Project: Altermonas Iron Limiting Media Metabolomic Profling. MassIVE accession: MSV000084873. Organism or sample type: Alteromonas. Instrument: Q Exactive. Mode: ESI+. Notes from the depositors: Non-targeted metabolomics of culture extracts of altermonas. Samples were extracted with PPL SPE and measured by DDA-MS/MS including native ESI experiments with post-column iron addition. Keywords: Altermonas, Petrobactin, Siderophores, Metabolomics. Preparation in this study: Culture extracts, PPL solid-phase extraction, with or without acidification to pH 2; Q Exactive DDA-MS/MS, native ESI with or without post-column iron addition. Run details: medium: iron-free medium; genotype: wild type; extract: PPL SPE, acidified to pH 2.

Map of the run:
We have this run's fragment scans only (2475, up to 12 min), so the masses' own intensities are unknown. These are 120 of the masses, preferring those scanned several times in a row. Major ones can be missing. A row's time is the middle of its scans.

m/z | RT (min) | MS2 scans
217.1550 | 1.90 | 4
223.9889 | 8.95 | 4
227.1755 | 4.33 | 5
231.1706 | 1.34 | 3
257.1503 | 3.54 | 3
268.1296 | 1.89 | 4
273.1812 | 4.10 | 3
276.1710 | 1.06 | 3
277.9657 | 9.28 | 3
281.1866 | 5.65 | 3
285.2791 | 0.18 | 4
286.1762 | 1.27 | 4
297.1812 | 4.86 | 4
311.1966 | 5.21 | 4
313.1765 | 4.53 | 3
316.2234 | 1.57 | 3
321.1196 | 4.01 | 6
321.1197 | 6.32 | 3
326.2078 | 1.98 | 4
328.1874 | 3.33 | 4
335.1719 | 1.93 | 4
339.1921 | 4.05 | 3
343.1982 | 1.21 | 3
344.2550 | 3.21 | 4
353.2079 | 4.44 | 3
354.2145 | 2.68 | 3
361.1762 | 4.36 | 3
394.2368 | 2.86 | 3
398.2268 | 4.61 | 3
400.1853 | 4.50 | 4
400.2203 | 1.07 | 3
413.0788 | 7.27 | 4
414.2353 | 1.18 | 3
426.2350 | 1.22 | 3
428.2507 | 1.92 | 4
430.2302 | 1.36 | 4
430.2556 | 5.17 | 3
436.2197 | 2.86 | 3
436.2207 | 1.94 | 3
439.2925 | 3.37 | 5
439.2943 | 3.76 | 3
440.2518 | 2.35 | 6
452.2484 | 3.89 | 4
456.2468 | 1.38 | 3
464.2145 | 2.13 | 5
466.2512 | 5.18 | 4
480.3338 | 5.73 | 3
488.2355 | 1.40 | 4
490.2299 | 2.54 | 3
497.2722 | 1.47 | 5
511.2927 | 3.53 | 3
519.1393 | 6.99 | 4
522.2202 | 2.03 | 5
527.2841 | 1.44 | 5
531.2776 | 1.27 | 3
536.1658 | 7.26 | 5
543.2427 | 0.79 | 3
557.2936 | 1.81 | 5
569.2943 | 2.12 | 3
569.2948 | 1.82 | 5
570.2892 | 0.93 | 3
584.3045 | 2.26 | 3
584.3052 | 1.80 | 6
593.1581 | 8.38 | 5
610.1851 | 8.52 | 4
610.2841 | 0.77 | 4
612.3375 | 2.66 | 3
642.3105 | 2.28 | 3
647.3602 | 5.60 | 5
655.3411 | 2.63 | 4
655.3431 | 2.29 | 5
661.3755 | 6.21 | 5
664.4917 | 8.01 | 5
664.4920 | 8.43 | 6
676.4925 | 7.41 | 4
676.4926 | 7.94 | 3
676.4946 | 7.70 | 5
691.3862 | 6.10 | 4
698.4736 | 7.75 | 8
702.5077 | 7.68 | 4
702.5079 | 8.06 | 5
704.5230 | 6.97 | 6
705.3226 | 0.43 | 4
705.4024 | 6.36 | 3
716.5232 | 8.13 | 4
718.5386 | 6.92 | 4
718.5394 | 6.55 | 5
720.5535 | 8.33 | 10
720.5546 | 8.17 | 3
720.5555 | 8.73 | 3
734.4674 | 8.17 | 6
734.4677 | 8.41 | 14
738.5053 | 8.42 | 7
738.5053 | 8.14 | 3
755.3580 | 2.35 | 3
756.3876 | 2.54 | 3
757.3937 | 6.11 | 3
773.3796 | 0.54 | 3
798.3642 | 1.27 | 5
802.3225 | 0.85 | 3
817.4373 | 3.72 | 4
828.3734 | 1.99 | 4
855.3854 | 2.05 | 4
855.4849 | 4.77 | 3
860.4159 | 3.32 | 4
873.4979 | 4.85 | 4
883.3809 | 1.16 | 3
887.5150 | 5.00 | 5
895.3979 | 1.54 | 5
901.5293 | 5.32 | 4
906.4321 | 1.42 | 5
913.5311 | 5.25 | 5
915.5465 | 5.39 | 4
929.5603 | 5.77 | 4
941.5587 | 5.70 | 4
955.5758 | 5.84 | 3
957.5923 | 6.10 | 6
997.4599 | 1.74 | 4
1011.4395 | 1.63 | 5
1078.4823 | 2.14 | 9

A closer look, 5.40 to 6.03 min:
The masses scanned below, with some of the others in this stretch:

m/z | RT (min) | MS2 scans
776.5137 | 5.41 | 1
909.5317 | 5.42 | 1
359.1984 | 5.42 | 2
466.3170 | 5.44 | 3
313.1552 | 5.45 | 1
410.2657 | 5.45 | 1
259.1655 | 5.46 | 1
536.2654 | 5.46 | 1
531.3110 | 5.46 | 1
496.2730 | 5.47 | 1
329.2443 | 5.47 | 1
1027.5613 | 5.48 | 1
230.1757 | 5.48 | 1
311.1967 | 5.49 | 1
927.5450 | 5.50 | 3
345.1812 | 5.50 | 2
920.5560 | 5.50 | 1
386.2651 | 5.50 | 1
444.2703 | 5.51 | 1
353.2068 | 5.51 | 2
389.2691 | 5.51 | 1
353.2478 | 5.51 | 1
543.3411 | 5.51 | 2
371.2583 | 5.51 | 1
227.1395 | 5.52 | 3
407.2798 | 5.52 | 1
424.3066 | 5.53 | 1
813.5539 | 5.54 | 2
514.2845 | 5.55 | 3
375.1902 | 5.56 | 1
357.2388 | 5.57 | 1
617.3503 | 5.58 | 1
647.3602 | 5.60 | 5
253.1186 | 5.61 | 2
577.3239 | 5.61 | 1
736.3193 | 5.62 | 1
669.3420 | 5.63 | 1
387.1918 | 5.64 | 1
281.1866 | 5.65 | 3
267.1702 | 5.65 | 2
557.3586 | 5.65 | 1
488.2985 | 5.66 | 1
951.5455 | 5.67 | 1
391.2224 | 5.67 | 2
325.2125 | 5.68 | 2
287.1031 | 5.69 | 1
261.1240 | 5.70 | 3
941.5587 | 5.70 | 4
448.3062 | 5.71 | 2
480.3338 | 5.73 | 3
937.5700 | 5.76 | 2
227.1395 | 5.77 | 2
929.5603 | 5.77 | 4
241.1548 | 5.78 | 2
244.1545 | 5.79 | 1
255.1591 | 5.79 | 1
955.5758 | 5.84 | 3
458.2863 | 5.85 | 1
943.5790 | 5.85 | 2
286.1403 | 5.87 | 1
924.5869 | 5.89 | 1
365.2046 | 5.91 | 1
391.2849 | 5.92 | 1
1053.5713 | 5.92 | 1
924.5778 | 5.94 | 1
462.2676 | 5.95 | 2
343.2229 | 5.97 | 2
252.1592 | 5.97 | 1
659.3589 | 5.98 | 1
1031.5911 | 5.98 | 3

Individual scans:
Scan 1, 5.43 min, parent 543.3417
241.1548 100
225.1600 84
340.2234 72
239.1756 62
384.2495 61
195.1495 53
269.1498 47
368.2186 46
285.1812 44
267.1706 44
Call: Tentative composition C26H47N4O8+.
Peak assignments: 384.2495 C19H34N3O5+ | 368.2186 C18H30N3O5+ | 340.2234 C17H30N3O4+ | 285.1812 C14H25N2O4+ | 269.1498 C13H21N2O4+ | 267.1706 C14H23N2O3+ | 241.1548 C12H21N2O3+ | 239.1756 C13H23N2O2+ | 225.1600 C12H21N2O2+ | 195.1495 C11H19N2O+

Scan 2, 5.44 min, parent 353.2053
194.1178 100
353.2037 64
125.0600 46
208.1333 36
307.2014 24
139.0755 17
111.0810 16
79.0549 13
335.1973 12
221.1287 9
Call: Low-mass fragments fit 125.0600 C7H9O2+, 111.0810 C7H11O+, 79.0549 C6H7+. Formula: undetermined. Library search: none.

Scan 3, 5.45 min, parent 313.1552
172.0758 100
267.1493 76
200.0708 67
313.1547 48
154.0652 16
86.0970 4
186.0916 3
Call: Likely formula C18H20N2O3 ([M+H]+, ion C18H21N2O3+). Likely class: Carboxylic acids and derivatives.
Peak assignments: 313.1547 C18H21N2O3+ precursor | 267.1493 C17H19N2O+ (loss of CH2O2) | 200.0708 C12H10NO2+ | 172.0758 C11H10NO+ | 154.0652 C11H8N+ | 86.0970 C5H12N+

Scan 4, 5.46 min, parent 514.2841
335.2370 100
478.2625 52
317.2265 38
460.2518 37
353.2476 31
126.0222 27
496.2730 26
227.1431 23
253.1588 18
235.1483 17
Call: Ion formula C26H44NO7S+; adduct and structure open. Likely class: Steroids and steroid derivatives.
Peak assignments: 496.2730 C26H42NO6S+ (loss of H2O) | 478.2625 C26H40NO5S+ (loss of 2 H2O) | 460.2518 C26H38NO4S+ (loss of 3 H2O) | 353.2476 C24H33O2+ | 335.2370 C24H31O+ | 317.2265 C24H29+ | 253.1588 C18H21O+ | 235.1483 C18H19+ | 227.1431 C16H19O+ | 126.0222 C2H8NO3S+

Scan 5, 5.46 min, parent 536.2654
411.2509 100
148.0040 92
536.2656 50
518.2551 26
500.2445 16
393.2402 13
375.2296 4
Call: Likely CC(CCC(=O)NCCS(=O)(=O)O)C1CCC2C3C(O)CC4CC(=O)CCC4(C)C3CC(O)C12C or a close isomer (C26H43NO7S, [M+Na]+). Likely class: Steroids and steroid derivatives.
Structure candidates for C26H43NO7S [M+Na]+, most likely first: CC(CCC(=O)NCCS(=O)(=O)O)C1CCC2C3C(O)CC4CC(=O)CCC4(C)C3CC(O)C12C (29%) | not listed (71%)
Peak assignments: 536.2656 C26H43NNaO7S+ precursor | 518.2551 C26H41NNaO6S+ (loss of H2O) | 411.2509 C24H36NaO4+

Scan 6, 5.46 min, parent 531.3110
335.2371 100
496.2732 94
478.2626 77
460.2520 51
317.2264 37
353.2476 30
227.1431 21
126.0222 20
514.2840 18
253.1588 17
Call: Comes out with scan 5, and together they fit one molecule, C26H43NO7S, as [M+Na]+ there and [M+NH4]+ here. That would make the ion C26H47N2O7S+.
Peak assignments: 514.2840 C26H44NO7S+ (loss of NH3) | 496.2732 C26H42NO6S+ (loss of H2O + NH3) | 478.2626 C26H40NO5S+ (loss of 2 H2O + NH3) | 460.2520 C26H38NO4S+ | 227.1431 C16H19O+ | 126.0222 C2H8NO3S+

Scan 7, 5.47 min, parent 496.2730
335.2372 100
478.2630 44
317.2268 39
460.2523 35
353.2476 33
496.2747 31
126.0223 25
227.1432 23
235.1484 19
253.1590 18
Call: Ion formula C26H42NO6S+; adduct and structure open. Likely class: Steroids and steroid derivatives.
Peak assignments: 496.2747 C26H42NO6S+ precursor | 478.2630 C26H40NO5S+ (loss of H2O) | 460.2523 C26H38NO4S+ (loss of 2 H2O) | 353.2476 C24H33O2+ | 335.2372 C24H31O+ | 317.2268 C24H29+ | 253.1590 C18H21O+ | 235.1484 C18H19+ | 227.1432 C16H19O+ | 126.0223 C2H8NO3S+

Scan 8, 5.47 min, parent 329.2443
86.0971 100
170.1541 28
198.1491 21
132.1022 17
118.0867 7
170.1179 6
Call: Likely formula C17H32N2O4 ([M+H]+, ion C17H33N2O4+). Likely class: Carboxylic acids and derivatives.
Peak assignments: 198.1491 C11H20NO2+ | 170.1541 C10H20NO+ | 170.1179 C9H16NO2+ | 132.1022 C6H14NO2+ | 118.0867 C5H12NO2+ | 86.0971 C5H12N+

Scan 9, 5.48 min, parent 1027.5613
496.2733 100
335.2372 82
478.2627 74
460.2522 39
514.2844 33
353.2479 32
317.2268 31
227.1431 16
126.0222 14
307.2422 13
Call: Elutes with scan 5, and together they fit one molecule, C26H43NO7S, as [M+Na]+ there and [2M+H]+ here. The ion is then C52H87N2O14S2+.
Peak assignments: 460.2522 C26H38NO4S+ | 227.1431 C16H19O+ | 126.0222 C2H8NO3S+

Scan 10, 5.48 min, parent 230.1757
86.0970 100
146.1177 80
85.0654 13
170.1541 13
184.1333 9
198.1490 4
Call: Likely formula C12H23NO3 ([M+H]+, ion C12H24NO3+). Likely class: Carboxylic acids and derivatives.
Structure candidates for C12H23NO3 [M+H]+, most likely first: methyl 4-methyl-2-(pentanoylamino)pentanoate, CCCCC(=O)NC(CC(C)C)C(=O)OC (10%) | not listed (90%)
Peak assignments: 198.1490 C11H20NO2+ (loss of CH4O) | 184.1333 C10H18NO2+ (loss of C2H6O) | 170.1541 C10H20NO+ (loss of C2H4O2) | 146.1177 C7H16NO2+ (loss of C5H8O) | 86.0970 C5H12N+ | 85.0654 C5H9O+

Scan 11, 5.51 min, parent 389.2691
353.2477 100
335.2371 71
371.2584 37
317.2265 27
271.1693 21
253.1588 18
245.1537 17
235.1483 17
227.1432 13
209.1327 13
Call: Ion formula C24H37O4+; adduct and structure open. Likely class: Steroids and steroid derivatives.
Peak assignments: 371.2584 C24H35O3+ (loss of H2O) | 353.2477 C24H33O2+ (loss of 2 H2O) | 335.2371 C24H31O+ (loss of 3 H2O) | 317.2265 C24H29+ | 271.1693 C18H23O2+ | 245.1537 C16H21O2+ | 227.1432 C16H19O+ | 209.1327 C16H17+

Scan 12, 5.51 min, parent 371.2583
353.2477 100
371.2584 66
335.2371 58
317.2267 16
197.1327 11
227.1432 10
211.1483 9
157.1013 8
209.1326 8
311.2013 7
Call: Ion formula C24H35O3+; adduct and structure open. Likely class: Steroids and steroid derivatives.
Peak assignments: 371.2584 C24H35O3+ precursor | 353.2477 C24H33O2+ (loss of H2O) | 335.2371 C24H31O+ (loss of 2 H2O) | 317.2267 C24H29+ (loss of 3 H2O) | 311.2013 C21H27O2+ (loss of C3H8O) | 227.1432 C16H19O+ | 211.1483 C16H19+ | 209.1326 C16H17+ | 197.1327 C15H17+ | 157.1013 C12H13+

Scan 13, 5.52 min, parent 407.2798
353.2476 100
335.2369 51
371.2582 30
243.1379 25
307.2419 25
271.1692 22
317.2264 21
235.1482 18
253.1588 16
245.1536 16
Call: C24H38O5, seen as [M+H]+. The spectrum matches 3-alpha-7-beta-12-keto, CC(CCC(=O)O)C1CCC2C3C(O)CC4CC(O)CCC4(C)C3CC(=O)C12C (MSI level 2). Belongs to Lipids and lipid-like molecules > Steroids and steroid derivatives.
Peak assignments: 371.2582 C24H35O3+ (loss of 2 H2O) | 353.2476 C24H33O2+ (loss of 3 H2O) | 335.2369 C24H31O+ | 317.2264 C24H29+ | 307.2419 C23H31+ | 245.1536 C16H21O2+

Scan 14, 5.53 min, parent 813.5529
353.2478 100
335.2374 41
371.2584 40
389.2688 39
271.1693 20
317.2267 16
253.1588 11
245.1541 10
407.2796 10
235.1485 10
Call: Comes out with scan 13, and together they fit one molecule, C24H38O5, as [M+H]+ there and [2M+H]+ here. The ion is then C48H77O10+.
Peak assignments: 407.2796 C24H39O5+ | 389.2688 C24H37O4+ | 371.2584 C24H35O3+ | 353.2478 C24H33O2+ | 335.2374 C24H31O+ | 317.2267 C24H29+ | 271.1693 C18H23O2+ | 253.1588 C18H21O+ | 245.1541 C16H21O2+ | 235.1485 C18H19+

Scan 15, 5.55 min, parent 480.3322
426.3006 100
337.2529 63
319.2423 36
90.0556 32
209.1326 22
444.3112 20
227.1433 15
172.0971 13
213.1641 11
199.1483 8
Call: Neutral formula C27H45NO6 ([M+H]+); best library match Ala-CA, SMILES CC(NC(=O)CCC(C)C1CCC2C3C(O)CC4CC(O)CCC4(C)C3CC(O)C12C)C(=O)O.
Peak assignments: 444.3112 C27H42NO4+ (loss of 2 H2O) | 426.3006 C27H40NO3+ (loss of 3 H2O) | 337.2529 C24H33O+ | 319.2423 C24H31+ | 227.1433 C16H19O+ | 213.1641 C16H21+ | 209.1326 C16H17+ | 199.1483 C15H19+ | 172.0971 C8H14NO3+ | 90.0556 C3H8NO2+

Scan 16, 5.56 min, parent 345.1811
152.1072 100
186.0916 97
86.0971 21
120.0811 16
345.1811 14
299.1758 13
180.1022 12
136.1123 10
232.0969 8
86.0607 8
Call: Likely formula C19H24N2O4 ([M+H]+, ion C19H25N2O4+). Likely class: Carboxylic acids and derivatives.
Peak assignments: 345.1811 C19H25N2O4+ precursor | 299.1758 C18H23N2O2+ (loss of CH2O2) | 232.0969 C13H14NO3+ | 186.0916 C12H12NO+ | 180.1022 C10H14NO2+ | 152.1072 C9H14NO+ | 136.1123 C9H14N+ | 120.0811 C8H10N+ | 86.0971 C5H12N+ | 86.0607 C4H8NO+

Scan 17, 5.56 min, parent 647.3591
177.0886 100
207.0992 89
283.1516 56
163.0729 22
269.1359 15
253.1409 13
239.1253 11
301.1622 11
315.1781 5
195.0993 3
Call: Tentative composition C24H47N12O9+.
Structure candidates for C24H46N12O9 [M+H]+, most likely first: COCN(COC)c1nc(NCOCNc2nc(N(COC)COC)nc(N(COC)COC)n2)nc(N(COC)COC)n1 (33%) | not listed (67%)
Peak assignments: 207.0992 C8H11N6O+ | 177.0886 C7H9N6+ | 163.0729 C6H7N6+

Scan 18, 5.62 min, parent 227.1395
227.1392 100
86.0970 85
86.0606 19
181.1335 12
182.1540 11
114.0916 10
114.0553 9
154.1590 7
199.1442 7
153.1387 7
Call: Ion formula C11H19N2O3+; adduct and structure open. Likely class: Carboxylic acids and derivatives.
Peak assignments: 227.1392 C11H19N2O3+ precursor | 199.1442 C10H19N2O2+ (loss of CO) | 181.1335 C10H17N2O+ (loss of CH2O2) | 153.1387 C9H17N2+ (loss of C2H2O3) | 114.0916 C6H12NO+ | 114.0553 C5H8NO2+ | 86.0970 C5H12N+ | 86.0606 C4H8NO+

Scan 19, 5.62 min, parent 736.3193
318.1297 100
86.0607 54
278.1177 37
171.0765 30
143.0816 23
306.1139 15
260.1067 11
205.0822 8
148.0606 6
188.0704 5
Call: Low-mass fragments fit 171.0765 C7H11N2O3+, 143.0816 C6H11N2O2+, 86.0607 C4H8NO+. Formula: undetermined. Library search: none.

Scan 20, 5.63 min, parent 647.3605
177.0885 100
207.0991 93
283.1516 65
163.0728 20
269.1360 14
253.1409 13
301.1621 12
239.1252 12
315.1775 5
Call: Tentative composition C24H47N12O9+.
Structure candidates for C24H46N12O9 [M+H]+, most likely first: COCN(COC)c1nc(NCOCNc2nc(N(COC)COC)nc(N(COC)COC)n2)nc(N(COC)COC)n1 (33%) | not listed (67%)
Peak assignments: 207.0991 C8H11N6O+ | 177.0885 C7H9N6+ | 163.0728 C6H7N6+

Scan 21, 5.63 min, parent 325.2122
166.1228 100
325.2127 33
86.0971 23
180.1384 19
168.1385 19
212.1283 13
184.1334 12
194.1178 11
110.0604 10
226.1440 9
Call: Ion formula C17H29N2O4+; adduct and structure open. Likely class: Carboxylic acids and derivatives.
Peak assignments: 325.2127 C17H29N2O4+ precursor | 226.1440 C12H20NO3+ (loss of C5H9NO) | 212.1283 C11H18NO3+ | 194.1178 C11H16NO2+ | 184.1334 C10H18NO2+ | 180.1384 C11H18NO+ | 168.1385 C10H18NO+ | 166.1228 C10H16NO+ | 110.0604 C6H8NO+ | 86.0971 C5H12N+

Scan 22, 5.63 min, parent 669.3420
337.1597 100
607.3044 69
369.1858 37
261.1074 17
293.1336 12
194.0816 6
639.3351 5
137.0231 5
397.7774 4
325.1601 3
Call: Candidate ion formulas, none certain: C33H53N2O10S+ 0.11. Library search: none.

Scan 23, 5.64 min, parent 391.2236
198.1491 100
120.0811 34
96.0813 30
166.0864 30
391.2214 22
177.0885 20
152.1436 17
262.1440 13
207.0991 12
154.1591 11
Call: Level 4: C21H30N2O5 | [M+H]+.
Peak assignments: 391.2214 C21H31N2O5+ precursor | 262.1440 C15H20NO3+ | 198.1491 C11H20NO2+ | 166.0864 C9H12NO2+ | 154.1591 C10H20N+ | 152.1436 C10H18N+ | 120.0811 C8H10N+ | 96.0813 C6H10N+

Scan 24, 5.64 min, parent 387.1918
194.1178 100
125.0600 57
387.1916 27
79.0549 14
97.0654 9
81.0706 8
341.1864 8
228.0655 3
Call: Likely formula C21H26N2O5 ([M+H]+, ion C21H27N2O5+). Likely class: Carboxylic acids and derivatives.
Peak assignments: 387.1916 C21H27N2O5+ precursor | 341.1864 C20H25N2O3+ (loss of CH2O2) | 194.1178 C11H16NO2+ | 125.0600 C7H9O2+ | 97.0654 C6H9O+ | 81.0706 C6H9+ | 79.0549 C6H7+

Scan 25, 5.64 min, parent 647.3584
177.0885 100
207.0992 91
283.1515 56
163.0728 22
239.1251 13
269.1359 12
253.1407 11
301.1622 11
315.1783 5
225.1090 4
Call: Tentative composition C24H47N12O9+.
Structure candidates for C24H46N12O9 [M+H]+, most likely first: COCN(COC)c1nc(NCOCNc2nc(N(COC)COC)nc(N(COC)COC)n2)nc(N(COC)COC)n1 (33%) | not listed (67%)
Peak assignments: 207.0992 C8H11N6O+ | 177.0885 C7H9N6+ | 163.0728 C6H7N6+

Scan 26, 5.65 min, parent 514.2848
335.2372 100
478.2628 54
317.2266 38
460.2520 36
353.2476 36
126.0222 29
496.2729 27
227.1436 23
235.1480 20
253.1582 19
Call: [M+H]+ of C26H43NO7S; best candidate, uncertain: 7-oxo-taurodeoxycholate, CC(CCC(=O)NCCS(=O)(=O)O)C1CCC2C3C(=O)CC4CC(O)CCC4(C)C3CC(O)C12C. Likely class: Steroids and steroid derivatives.
Structure candidates for C26H43NO7S [M+H]+, most likely first: 7-oxo-taurodeoxycholate, CC(CCC(=O)NCCS(=O)(=O)O)C1CCC2C3C(=O)CC4CC(O)CCC4(C)C3CC(O)C12C (53%) | not listed (47%)
Peak assignments: 496.2729 C26H42NO6S+ (loss of H2O) | 478.2628 C26H40NO5S+ (loss of 2 H2O) | 460.2520 C26H38NO4S+ (loss of 3 H2O) | 353.2476 C24H33O2+ | 335.2372 C24H31O+ | 317.2266 C24H29+ | 253.1582 C18H21O+ | 235.1480 C18H19+ | 227.1436 C16H19O+ | 126.0222 C2H8NO3S+

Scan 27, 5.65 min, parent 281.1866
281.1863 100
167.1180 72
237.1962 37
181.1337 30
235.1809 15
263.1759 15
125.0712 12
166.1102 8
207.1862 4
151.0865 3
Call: Ion formula C15H25N2O3+; adduct and structure open.
Peak assignments: 281.1863 C15H25N2O3+ precursor | 263.1759 C15H23N2O2+ (loss of H2O) | 237.1962 C14H25N2O+ (loss of CO2) | 235.1809 C14H23N2O+ (loss of CH2O2) | 207.1862 C13H23N2+ (loss of C2H2O3) | 181.1337 C10H17N2O+ | 167.1180 C9H15N2O+ | 166.1102 C9H14N2O+• | 151.0865 C8H11N2O+ | 125.0712 C6H9N2O+

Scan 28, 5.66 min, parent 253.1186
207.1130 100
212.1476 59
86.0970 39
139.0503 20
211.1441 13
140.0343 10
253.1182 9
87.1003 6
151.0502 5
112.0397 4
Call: Likely formula C12H16N2O4 ([M+H]+, ion C12H17N2O4+). Likely class: Carboxylic acids and derivatives.
Structure candidates for C12H16N2O4 [M+H]+, most likely first: CCC(C)C(NC(=O)c1ncccc1O)C(=O)O (18%) | not listed (82%)
Peak assignments: 253.1182 C12H17N2O4+ precursor | 207.1130 C11H15N2O2+ (loss of CH2O2) | 151.0502 C7H7N2O2+ | 140.0343 C6H6NO3+ | 139.0503 C6H7N2O2+ | 86.0970 C5H12N+

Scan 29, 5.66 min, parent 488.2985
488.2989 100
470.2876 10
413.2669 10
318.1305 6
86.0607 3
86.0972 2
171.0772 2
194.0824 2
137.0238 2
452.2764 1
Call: Likely formula C26H43NO6 ([M+Na]+, ion C26H43NNaO6+). Likely class: Steroids and steroid derivatives.
Structure candidates for C26H43NO6 [M+Na]+, most likely first: CC(CCC(=O)NCC(=O)O)C1CCC2C3(O)CCC4CC(O)CCC4(C)C3CC(O)C12C (16%) | glycocholic acid, CC(CCC(=O)NCC(=O)O)C1CCC2C3C(O)CC4CC(O)CCC4(C)C3CC(O)C12C (13%) | CC(CCC(=O)NCC(=O)O)C1CCC2C3CC(O)C4CC(O)CCC4(C)C3CC(O)C12C (10%) | glycohyocholic acid, CC(CCC(=O)NCC(=O)O)C1CCC2C3C(O)C(O)C4CC(O)CCC4(C)C3CCC12C (5%) | not listed (56%)
Peak assignments: 488.2989 C26H43NNaO6+ precursor | 470.2876 C26H41NNaO5+ (loss of H2O) | 413.2669 C24H38NaO4+ (loss of C2H5NO2) | 318.1305 C15H21NNaO5+ | 194.0824 C10H12NO3+ | 137.0238 C7H5O3+ | 86.0972 C5H12N+ | 86.0607 C4H8NO+

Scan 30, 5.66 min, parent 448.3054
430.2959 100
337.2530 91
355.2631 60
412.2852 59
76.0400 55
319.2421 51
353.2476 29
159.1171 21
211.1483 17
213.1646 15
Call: Ion formula C26H42NO5+; adduct and structure open. Likely class: Steroids and steroid derivatives.
Peak assignments: 430.2959 C26H40NO4+ (loss of H2O) | 412.2852 C26H38NO3+ (loss of 2 H2O) | 355.2631 C24H35O2+ (loss of C2H7NO3) | 353.2476 C24H33O2+ | 337.2530 C24H33O+ | 319.2421 C24H31+ | 213.1646 C16H21+ | 211.1483 C16H19+ | 159.1171 C12H15+ | 76.0400 C2H6NO2+

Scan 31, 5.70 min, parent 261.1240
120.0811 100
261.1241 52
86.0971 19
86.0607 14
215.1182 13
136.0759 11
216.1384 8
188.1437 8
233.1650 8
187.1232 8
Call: Likely formula C14H16N2O3 ([M+H]+, ion C14H17N2O3+). Likely class: Carboxylic acids and derivatives.
Structure candidates for C14H16N2O3 [M+H]+, most likely first: cyclo(Phe-4-Hyp), O=C1C(Cc2ccccc2)N=C(O)C2CC(O)CN12 (26%) | cyclo(-L-Phe-D-6-Hyp), O=C1C(Cc2ccccc2)N=C(O)C2(O)CCCN12 (10%) | 3S-hydroxylcyclo(S-Pro-S-Phe), O=C1NC(Cc2ccccc2)C(=O)N2C(O)CCC12 (4%) | not listed (60%)
Peak assignments: 261.1241 C14H17N2O3+ precursor | 215.1182 C13H15N2O+ (loss of CH2O2) | 187.1232 C12H15N2+ (loss of C2H2O3) | 136.0759 C8H10NO+ | 120.0811 C8H10N+ | 86.0971 C5H12N+ | 86.0607 C4H8NO+

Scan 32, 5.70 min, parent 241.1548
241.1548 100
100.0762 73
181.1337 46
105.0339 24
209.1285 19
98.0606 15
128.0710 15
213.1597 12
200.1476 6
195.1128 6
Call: Ion formula C12H21N2O3+; adduct and structure open. Likely class: Carboxylic acids and derivatives.
Peak assignments: 241.1548 C12H21N2O3+ precursor | 213.1597 C11H21N2O2+ (loss of CO) | 209.1285 C11H17N2O2+ (loss of CH4O) | 195.1128 C10H15N2O2+ (loss of C2H6O) | 181.1337 C10H17N2O+ (loss of C2H4O2) | 128.0710 C6H10NO2+ | 105.0339 C7H5O+ | 100.0762 C5H10NO+ | 98.0606 C5H8NO+

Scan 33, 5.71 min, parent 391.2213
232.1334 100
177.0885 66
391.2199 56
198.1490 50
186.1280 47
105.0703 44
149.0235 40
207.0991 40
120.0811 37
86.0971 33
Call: Low-mass fragments fit 120.0811 C8H10N+, 105.0703 C8H9+, 86.0971 C5H12N+. Candidate ion formulas, none certain: C19H32N2NaO5+ 0.13. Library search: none.

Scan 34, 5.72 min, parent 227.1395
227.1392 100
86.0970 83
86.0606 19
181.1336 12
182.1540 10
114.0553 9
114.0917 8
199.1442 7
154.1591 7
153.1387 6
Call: Ion formula C11H19N2O3+; adduct and structure open. Likely class: Carboxylic acids and derivatives.
Peak assignments: 227.1392 C11H19N2O3+ precursor | 199.1442 C10H19N2O2+ (loss of CO) | 181.1336 C10H17N2O+ (loss of CH2O2) | 153.1387 C9H17N2+ (loss of C2H2O3) | 114.0917 C6H12NO+ | 114.0553 C5H8NO2+ | 86.0970 C5H12N+ | 86.0606 C4H8NO+

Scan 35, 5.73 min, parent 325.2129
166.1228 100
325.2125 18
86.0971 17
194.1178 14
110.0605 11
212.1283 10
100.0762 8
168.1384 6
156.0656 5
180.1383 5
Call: Ion formula C17H29N2O4+; adduct and structure open. Likely class: Carboxylic acids and derivatives.
Peak assignments: 325.2125 C17H29N2O4+ precursor | 212.1283 C11H18NO3+ | 194.1178 C11H16NO2+ | 180.1383 C11H18NO+ | 168.1384 C10H18NO+ | 166.1228 C10H16NO+ | 156.0656 C7H10NO3+ | 110.0605 C6H8NO+ | 100.0762 C5H10NO+ | 86.0971 C5H12N+

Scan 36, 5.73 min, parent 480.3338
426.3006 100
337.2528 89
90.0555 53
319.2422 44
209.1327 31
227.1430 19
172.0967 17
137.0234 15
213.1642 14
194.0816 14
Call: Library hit: Ala-CA; C27H45NO6; [M+H]+; CC(NC(=O)CCC(C)C1CCC2C3C(O)CC4CC(O)CCC4(C)C3CC(O)C12C)C(=O)O.
Peak assignments: 426.3006 C27H40NO3+ (loss of 3 H2O) | 337.2528 C24H33O+ | 319.2422 C24H31+ | 227.1430 C16H19O+ | 213.1642 C16H21+ | 209.1327 C16H17+ | 172.0967 C8H14NO3+ | 90.0555 C3H8NO2+

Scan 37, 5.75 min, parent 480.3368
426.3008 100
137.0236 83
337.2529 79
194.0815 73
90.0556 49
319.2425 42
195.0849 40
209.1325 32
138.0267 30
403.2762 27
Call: Low-mass fragments fit 90.0556 C3H8NO2+. Formula: undetermined. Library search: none.

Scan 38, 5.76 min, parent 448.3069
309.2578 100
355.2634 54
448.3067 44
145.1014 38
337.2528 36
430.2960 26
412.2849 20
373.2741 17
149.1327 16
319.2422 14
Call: Ion formula C26H42NO5+; adduct and structure open. Likely class: Steroids and steroid derivatives.
Peak assignments: 448.3067 C26H42NO5+ precursor | 430.2960 C26H40NO4+ (loss of H2O) | 412.2849 C26H38NO3+ (loss of 2 H2O) | 373.2741 C24H37O3+ (loss of C2H5NO2) | 355.2634 C24H35O2+ (loss of C2H7NO3) | 337.2528 C24H33O+ | 319.2422 C24H31+ | 309.2578 C23H33+ | 149.1327 C11H17+ | 145.1014 C11H13+

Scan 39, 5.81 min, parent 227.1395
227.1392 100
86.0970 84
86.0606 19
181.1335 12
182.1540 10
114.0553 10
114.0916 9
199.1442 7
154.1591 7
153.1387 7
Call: Ion formula C11H19N2O3+; adduct and structure open. Likely class: Carboxylic acids and derivatives.
Peak assignments: 227.1392 C11H19N2O3+ precursor | 199.1442 C10H19N2O2+ (loss of CO) | 181.1335 C10H17N2O+ (loss of CH2O2) | 153.1387 C9H17N2+ (loss of C2H2O3) | 114.0916 C6H12NO+ | 114.0553 C5H8NO2+ | 86.0970 C5H12N+ | 86.0606 C4H8NO+

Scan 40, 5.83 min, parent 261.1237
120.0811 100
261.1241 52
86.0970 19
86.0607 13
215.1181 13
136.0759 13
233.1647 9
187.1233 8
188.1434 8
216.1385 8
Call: Likely formula C14H16N2O3 ([M+H]+, ion C14H17N2O3+). Likely class: Carboxylic acids and derivatives.
Structure candidates for C14H16N2O3 [M+H]+, most likely first: cyclo(Phe-4-Hyp), O=C1C(Cc2ccccc2)N=C(O)C2CC(O)CN12 (26%) | cyclo(-L-Phe-D-6-Hyp), O=C1C(Cc2ccccc2)N=C(O)C2(O)CCCN12 (10%) | 3S-hydroxylcyclo(S-Pro-S-Phe), O=C1NC(Cc2ccccc2)C(=O)N2C(O)CCC12 (4%) | not listed (60%)
Peak assignments: 261.1241 C14H17N2O3+ precursor | 215.1181 C13H15N2O+ (loss of CH2O2) | 187.1233 C12H15N2+ (loss of C2H2O3) | 136.0759 C8H10NO+ | 120.0811 C8H10N+ | 86.0970 C5H12N+ | 86.0607 C4H8NO+

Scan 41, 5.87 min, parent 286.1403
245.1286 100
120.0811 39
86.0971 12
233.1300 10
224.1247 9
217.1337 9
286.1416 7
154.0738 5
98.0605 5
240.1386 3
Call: Tentative composition C15H21NNaO3+. Another ion of the same compound would help confirm this. Some main peaks are unassigned, so the spectrum may be mixed.

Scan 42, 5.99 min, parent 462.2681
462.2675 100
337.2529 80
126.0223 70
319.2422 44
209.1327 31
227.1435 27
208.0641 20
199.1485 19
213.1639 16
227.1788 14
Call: Tentative composition C26H40NO4S+.
Peak assignments: 462.2675 C26H40NO4S+ precursor | 337.2529 C24H33O+ | 319.2422 C24H31+ | 227.1788 C17H23+ | 227.1435 C16H19O+ | 213.1639 C16H21+ | 209.1327 C16H17+ | 208.0641 C7H14NO4S+ | 199.1485 C15H19+ | 126.0223 C2H8NO3S+

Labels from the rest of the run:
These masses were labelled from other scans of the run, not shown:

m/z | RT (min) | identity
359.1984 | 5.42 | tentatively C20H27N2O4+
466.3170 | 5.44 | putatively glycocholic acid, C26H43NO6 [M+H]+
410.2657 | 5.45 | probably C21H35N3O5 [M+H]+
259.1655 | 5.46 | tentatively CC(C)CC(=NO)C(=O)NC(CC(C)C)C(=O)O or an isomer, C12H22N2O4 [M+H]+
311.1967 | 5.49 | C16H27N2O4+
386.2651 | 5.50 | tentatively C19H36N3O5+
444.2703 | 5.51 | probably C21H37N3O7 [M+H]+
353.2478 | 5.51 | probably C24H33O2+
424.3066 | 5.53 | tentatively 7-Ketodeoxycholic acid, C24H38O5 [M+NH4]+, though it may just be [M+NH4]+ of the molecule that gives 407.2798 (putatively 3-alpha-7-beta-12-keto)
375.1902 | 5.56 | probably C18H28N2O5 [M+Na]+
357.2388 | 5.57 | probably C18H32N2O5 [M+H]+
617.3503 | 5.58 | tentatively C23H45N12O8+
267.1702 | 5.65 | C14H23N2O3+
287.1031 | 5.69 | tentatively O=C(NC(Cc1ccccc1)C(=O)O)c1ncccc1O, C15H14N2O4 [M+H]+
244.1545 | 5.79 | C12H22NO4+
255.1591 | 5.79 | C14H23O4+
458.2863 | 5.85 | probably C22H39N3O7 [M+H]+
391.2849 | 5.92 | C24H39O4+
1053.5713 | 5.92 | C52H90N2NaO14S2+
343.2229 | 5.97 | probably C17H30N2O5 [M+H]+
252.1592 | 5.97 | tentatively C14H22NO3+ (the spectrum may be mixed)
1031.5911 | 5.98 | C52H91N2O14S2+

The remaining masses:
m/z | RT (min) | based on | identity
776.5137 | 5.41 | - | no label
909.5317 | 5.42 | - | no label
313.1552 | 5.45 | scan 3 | probably C18H20N2O3 [M+H]+
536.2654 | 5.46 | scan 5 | likely CC(CCC(=O)NCCS(=O)(=O)O)C1CCC2C3C(O)CC4CC(=O)CCC4(C)C3CC(O)C12C or an isomer, C26H43NO7S [M+Na]+
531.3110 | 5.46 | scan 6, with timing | probably [M+NH4]+ of the molecule that gives 536.2654 (C26H43NO7S)
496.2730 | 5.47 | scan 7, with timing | probably [M+H-H2O]+ of the molecule that gives 514.2845 (tentatively 7-oxo-taurodeoxycholate)
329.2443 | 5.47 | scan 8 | probably C17H32N2O4 [M+H]+
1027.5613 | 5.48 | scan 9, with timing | probably [2M+H]+ of the molecule that gives 536.2654 (C26H43NO7S)
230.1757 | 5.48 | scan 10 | probably C12H23NO3 [M+H]+
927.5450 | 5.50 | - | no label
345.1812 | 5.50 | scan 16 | probably C19H24N2O4 [M+H]+
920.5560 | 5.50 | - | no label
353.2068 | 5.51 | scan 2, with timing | probably [M+H]+ of the molecule that gives 375.1902 (C18H28N2O5)
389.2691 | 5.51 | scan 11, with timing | probably [M+H-H2O]+ of the molecule that gives 407.2798 (putatively 3-alpha-7-beta-12-keto)
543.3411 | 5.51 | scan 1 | tentatively C26H47N4O8+
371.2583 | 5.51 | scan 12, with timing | probably [M+H-2H2O]+ of the molecule that gives 407.2798 (putatively 3-alpha-7-beta-12-keto)
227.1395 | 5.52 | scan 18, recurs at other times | C11H19N2O3+ (perhaps background, or a peak's tail)
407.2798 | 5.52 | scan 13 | putatively 3-alpha-7-beta-12-keto, C24H38O5 [M+H]+
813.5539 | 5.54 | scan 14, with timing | probably [2M+H]+ of the molecule that gives 407.2798 (putatively 3-alpha-7-beta-12-keto)
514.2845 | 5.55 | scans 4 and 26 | tentatively 7-oxo-taurodeoxycholate, C26H43NO7S [M+H]+
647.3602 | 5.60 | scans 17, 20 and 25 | tentatively C24H47N12O9+
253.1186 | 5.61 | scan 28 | probably C12H16N2O4 [M+H]+
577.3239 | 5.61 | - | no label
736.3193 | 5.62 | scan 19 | no label
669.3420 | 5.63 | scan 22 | no label
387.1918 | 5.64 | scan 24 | probably C21H26N2O5 [M+H]+
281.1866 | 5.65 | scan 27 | C15H25N2O3+
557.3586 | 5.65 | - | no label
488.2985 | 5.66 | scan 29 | probably C26H43NO6 [M+Na]+
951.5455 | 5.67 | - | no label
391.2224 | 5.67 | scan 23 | probably C21H30N2O5 [M+H]+
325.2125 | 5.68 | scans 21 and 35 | C17H29N2O4+
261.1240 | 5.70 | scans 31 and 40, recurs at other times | probably C14H16N2O3 [M+H]+ (perhaps background, or a peak's tail)
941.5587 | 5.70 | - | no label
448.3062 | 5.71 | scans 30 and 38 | C26H42NO5+
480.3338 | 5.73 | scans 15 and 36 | putatively Ala-CA, C27H45NO6 [M+H]+
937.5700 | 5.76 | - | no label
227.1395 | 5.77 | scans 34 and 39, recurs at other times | C11H19N2O3+ (perhaps background, or a peak's tail)
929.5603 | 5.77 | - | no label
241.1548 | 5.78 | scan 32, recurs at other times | C12H21N2O3+ (perhaps background, or a peak's tail)
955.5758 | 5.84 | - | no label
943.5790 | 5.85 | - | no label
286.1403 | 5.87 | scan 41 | tentatively C15H21NNaO3+ (the spectrum may be mixed)
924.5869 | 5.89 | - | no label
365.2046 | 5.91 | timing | probably [M+Na]+ of the molecule that gives 343.2229 (C17H30N2O5)
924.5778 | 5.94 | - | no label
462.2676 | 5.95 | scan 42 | tentatively C26H40NO4S+
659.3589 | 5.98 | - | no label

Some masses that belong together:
- At 5.46 min, 3 masses probably come from one molecule, likely CC(CCC(=O)NCCS(=O)(=O)O)C1CCC2C3C(O)CC4CC(=O)CCC4(C)C3CC(O)C12C or an isomer (C26H43NO7S): 536.2654 [M+Na]+, 531.3110 [M+NH4]+ and 1027.5613 [2M+H]+.
- At 5.52 min, 4 masses probably come from one molecule, putatively 3-alpha-7-beta-12-keto (C24H38O5): 407.2798 [M+H]+, 389.2691 [M+H-H2O]+, 371.2583 [M+H-2H2O]+ and 813.5539 [2M+H]+.
- At 5.55 min, 2 masses probably come from one molecule, tentatively 7-oxo-taurodeoxycholate (C26H43NO7S): 514.2845 [M+H]+ and 496.2730 [M+H-H2O]+.
- At 5.56 min, 2 masses probably come from one molecule, C18H28N2O5: 375.1902 [M+Na]+ and 353.2068 [M+H]+.
- At 5.97 min, 2 masses probably come from one molecule, C17H30N2O5: 343.2229 [M+H]+ and 365.2046 [M+Na]+.